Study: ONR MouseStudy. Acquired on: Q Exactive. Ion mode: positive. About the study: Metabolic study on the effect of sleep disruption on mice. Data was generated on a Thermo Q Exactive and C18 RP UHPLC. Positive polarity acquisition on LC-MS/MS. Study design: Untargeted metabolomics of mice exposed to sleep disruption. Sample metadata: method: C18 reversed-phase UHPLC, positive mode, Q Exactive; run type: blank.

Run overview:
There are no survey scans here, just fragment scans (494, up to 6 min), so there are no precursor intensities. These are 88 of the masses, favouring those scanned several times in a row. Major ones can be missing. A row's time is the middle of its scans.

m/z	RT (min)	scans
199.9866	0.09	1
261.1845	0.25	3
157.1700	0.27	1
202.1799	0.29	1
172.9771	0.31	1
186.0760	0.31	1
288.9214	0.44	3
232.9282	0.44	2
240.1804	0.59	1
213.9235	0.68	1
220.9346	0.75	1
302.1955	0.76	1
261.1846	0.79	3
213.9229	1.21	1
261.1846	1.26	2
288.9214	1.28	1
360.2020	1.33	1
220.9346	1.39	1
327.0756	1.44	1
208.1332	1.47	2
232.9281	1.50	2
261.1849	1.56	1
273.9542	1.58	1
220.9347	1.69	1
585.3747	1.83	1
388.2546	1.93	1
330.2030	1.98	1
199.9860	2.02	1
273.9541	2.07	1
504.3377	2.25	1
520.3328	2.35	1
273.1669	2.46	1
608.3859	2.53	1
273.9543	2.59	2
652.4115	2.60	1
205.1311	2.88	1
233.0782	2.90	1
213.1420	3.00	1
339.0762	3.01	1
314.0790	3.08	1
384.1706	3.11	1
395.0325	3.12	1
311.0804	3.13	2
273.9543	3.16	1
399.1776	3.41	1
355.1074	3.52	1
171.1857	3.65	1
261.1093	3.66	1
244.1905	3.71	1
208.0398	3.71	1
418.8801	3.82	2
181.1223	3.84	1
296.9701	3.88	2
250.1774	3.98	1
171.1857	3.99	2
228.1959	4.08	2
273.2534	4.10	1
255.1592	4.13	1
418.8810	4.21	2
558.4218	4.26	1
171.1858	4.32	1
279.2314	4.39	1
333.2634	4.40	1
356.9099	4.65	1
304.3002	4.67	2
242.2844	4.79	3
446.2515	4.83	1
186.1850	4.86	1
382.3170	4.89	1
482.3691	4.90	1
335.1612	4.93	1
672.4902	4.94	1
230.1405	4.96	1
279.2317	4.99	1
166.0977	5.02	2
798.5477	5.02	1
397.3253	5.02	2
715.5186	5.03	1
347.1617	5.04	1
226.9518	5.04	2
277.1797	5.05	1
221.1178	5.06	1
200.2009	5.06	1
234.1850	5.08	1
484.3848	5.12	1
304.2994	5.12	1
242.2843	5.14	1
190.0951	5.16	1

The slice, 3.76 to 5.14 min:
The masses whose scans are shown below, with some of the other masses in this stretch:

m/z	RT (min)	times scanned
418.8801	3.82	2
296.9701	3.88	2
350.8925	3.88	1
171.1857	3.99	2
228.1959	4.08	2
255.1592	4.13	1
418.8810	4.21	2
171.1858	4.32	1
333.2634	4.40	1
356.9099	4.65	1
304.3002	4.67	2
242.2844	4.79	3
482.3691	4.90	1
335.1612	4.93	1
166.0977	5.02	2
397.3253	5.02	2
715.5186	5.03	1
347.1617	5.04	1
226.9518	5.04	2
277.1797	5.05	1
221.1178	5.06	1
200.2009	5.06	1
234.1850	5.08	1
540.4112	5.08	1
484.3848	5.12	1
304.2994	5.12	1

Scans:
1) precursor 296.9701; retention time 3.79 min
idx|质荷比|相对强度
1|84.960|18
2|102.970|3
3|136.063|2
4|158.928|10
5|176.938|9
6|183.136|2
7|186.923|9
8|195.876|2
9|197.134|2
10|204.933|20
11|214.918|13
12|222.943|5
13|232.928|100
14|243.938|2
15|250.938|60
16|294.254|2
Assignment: Reads as inorganic or metal-containing ion. Confidence 0.80.

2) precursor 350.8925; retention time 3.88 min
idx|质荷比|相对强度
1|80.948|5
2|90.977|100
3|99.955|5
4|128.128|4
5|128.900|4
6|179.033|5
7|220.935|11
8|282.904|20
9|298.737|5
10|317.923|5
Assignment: Reads as inorganic or metal-containing ion. Confidence 0.80.

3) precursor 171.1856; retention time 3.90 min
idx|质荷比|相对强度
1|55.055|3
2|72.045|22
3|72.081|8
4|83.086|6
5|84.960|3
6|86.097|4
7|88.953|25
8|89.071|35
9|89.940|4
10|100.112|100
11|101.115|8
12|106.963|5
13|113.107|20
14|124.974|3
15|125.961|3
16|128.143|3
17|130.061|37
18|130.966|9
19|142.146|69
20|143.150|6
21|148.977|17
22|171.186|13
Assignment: C10H23N2+; most likely C10H22N2 as [M+H]+. No structure assigned. Confidence 0.87.
Annotated peaks:
  171.186 C10H23N2+ (precursor)
  113.107 C6H13N2+
  100.112 C6H14N+
  83.086 C6H11+
  72.081 C4H10N+
Structure candidates for C10H22N2 [M+H]+, most likely first:
  N,N,N',N'-tetraethylethene-1,2-diamine, CCN(C=CN(CC)CC)CC (0.17)
  something else (0.83)

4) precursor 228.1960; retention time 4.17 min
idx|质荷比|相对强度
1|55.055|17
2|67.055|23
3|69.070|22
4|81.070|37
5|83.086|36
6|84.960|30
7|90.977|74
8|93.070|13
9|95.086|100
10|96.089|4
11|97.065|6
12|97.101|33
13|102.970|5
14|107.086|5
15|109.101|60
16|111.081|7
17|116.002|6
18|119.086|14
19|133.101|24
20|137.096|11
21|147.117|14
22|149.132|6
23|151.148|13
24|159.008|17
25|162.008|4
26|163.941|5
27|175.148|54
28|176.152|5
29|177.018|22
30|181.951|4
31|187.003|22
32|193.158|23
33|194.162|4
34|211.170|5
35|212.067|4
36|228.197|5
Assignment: Best ion formula, uncertain: C13H26NO2+. Confidence 0.78.
Annotated peaks:
  228.197 C13H26NO2+ (precursor)
  211.170 C13H23O2+
  193.158 C13H21O+
  175.148 C13H19+
  151.148 C11H19+
  149.132 C11H17+
  147.117 C11H15+
  133.101 C10H13+
  119.086 C9H11+
  111.081 C7H11O+
  109.101 C8H13+
  107.086 C8H11+
  97.101 C7H13+
  97.065 C6H9O+
  95.086 C7H11+
  93.070 C7H9+
  83.086 C6H11+
  81.070 C6H9+
  69.070 C5H9+
  67.055 C5H7+
  55.055 C4H7+

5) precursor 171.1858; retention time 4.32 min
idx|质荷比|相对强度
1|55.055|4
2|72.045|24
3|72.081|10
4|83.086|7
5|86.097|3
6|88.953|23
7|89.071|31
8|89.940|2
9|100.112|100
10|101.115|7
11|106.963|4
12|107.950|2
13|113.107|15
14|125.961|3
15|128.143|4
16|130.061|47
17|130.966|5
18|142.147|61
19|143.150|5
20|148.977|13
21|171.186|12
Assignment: C10H23N2+; most likely C10H22N2 as [M+H]+. No structure assigned. Confidence 0.87.
Annotated peaks:
  171.186 C10H23N2+ (precursor)
  113.107 C6H13N2+
  100.112 C6H14N+
  83.086 C6H11+
  72.081 C4H10N+
Structure candidates for C10H22N2 [M+H]+, most likely first:
  N,N,N',N'-tetraethylethene-1,2-diamine, CCN(C=CN(CC)CC)CC (0.17)
  something else (0.83)

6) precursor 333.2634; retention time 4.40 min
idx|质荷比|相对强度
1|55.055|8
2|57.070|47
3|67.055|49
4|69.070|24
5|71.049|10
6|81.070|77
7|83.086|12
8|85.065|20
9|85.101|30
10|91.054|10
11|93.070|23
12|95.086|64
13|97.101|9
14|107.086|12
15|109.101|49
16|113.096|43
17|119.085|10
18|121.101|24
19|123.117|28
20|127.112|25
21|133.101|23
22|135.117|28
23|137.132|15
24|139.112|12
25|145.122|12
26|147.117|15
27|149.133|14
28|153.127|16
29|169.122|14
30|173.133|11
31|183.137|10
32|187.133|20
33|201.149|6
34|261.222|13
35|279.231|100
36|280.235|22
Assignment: C18H37O5+; most likely C18H36O5 as [M+H]+. No structure assigned. Confidence 0.97.
Annotated peaks:
  279.231 C18H31O2+
  261.222 C18H29O+
  201.149 C11H21O3+
  187.133 C10H19O3+
  183.137 C11H19O2+
  173.133 C13H17+
  169.122 C10H17O2+
  153.127 C10H17O+
  149.133 C11H17+
  147.117 C11H15+
  145.122 C8H17O2+
  139.112 C9H15O+
  137.132 C10H17+
  135.117 C10H15+
  133.101 C10H13+
  127.112 C8H15O+
  123.117 C9H15+
  121.101 C9H13+
  119.085 C9H11+
  113.096 C7H13O+
  109.101 C8H13+
  107.086 C8H11+
  97.101 C7H13+
  95.086 C7H11+
  93.070 C7H9+
  91.054 C7H7+
  85.101 C6H13+
  85.065 C5H9O+
  83.086 C6H11+
  81.070 C6H9+
  71.049 C4H7O+
  69.070 C5H9+
  67.055 C5H7+
  57.070 C4H9+
  55.055 C4H7+
Structure candidates for C18H36O5 [M+H]+, most likely first:
  9,11,12-trihydroxyoctadecanoic acid, CCCCCCC(O)C(O)CC(O)CCCCCCCC(=O)O (0.09)
  10,11,12-trihydroxyoctadecanoic acid, CCCCCCC(O)C(O)C(O)CCCCCCCCC(=O)O (0.06)
  9,10,12-trihydroxyoctadecanoic acid, CCCCCCC(O)CC(O)C(O)CCCCCCCC(=O)O (0.05)
  something else (0.80)

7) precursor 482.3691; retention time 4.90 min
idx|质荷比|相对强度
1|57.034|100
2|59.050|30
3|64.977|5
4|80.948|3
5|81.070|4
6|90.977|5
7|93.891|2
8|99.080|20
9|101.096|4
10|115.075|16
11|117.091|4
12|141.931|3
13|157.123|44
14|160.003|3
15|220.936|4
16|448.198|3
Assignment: C24H52NO8+; most likely C24H48O8 as [M+NH4]+. No structure assigned. Confidence 0.87.
Annotated peaks:
  157.123 C9H17O2+
  115.075 C6H11O2+
  99.080 C6H11O+
  59.050 C3H7O+
  57.034 C3H5O+
Structure candidates for C24H48O8 [M+NH4]+, most likely first:
  C=CCOCC(C)OCC(C)OCC(C)OCC(C)OCC(C)OCC(C)OCC(C)O (in silico) (0.22)
  something else (0.78)

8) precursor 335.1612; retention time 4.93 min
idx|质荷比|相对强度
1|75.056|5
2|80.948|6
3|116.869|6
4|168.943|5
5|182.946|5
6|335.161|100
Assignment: Best ion formula, uncertain: C20H24NaO3+. This ion alone may not settle the call.

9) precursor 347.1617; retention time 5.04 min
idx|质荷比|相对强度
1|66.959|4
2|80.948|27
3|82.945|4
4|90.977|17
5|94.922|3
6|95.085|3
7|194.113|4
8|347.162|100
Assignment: Best ion formula, uncertain: C18H28KO4+. This ion alone may not settle the call.

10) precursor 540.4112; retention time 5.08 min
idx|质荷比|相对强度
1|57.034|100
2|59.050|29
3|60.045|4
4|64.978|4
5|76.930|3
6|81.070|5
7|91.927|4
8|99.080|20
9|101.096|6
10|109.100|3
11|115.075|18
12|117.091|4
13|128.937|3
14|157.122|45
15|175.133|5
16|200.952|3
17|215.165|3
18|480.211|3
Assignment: C27H58NO9+; most likely C27H54O9 as [M+NH4]+. No structure assigned. Confidence 0.88.
Annotated peaks:
  175.133 C9H19O3+
  157.122 C9H17O2+
  117.091 C6H13O2+
  115.075 C6H11O2+
  101.096 C6H13O+
  99.080 C6H11O+
  81.070 C6H9+
  59.050 C3H7O+
  57.034 C3H5O+
Structure candidates for C27H54O9 [M+NH4]+, most likely first:
  C=CCOCC(C)OCC(C)OCC(C)OCC(C)OCC(C)OCC(C)OCC(C)OCC(C)O (in silico) (0.19)
  C=CCOC(C)COC(C)COC(C)COC(C)COC(C)COC(C)COC(C)COC(C)CO (in silico) (0.03)
  something else (0.78)

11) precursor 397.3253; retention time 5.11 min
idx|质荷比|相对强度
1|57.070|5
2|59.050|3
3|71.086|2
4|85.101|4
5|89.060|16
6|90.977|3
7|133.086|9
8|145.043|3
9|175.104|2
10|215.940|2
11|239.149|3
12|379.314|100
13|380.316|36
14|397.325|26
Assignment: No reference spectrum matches. No formula scored well. Neutral losses: H2O to 379.314. Fragments with one fitting formula: 89.060 C4H9O2+. Often a marker: 89.060 (polyethylene glycol unit); isomers are possible.

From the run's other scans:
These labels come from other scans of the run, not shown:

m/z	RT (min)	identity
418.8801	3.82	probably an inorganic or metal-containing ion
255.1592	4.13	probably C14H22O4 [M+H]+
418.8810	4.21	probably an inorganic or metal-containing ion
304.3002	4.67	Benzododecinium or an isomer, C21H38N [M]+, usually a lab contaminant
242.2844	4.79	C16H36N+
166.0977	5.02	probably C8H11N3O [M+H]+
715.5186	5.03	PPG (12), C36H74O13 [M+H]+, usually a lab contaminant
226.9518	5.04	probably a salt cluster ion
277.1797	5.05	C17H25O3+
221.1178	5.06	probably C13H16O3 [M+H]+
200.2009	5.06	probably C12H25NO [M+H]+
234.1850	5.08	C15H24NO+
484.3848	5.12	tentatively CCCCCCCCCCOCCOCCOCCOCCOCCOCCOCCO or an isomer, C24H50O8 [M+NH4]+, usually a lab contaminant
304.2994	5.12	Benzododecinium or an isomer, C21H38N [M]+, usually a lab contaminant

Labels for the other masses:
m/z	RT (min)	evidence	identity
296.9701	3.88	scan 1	probably an inorganic or metal-containing ion
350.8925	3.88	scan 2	probably an inorganic or metal-containing ion
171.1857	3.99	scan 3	probably C10H22N2 [M+H]+
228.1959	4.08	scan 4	tentatively C13H26NO2+
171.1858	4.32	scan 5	probably C10H22N2 [M+H]+
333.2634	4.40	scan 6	probably C18H36O5 [M+H]+
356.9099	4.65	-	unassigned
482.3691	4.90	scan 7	probably C24H48O8 [M+NH4]+
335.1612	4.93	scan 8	tentatively C20H24NaO3+
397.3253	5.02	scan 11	unassigned
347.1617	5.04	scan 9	tentatively C18H28KO4+
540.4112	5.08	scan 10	probably C27H54O9 [M+NH4]+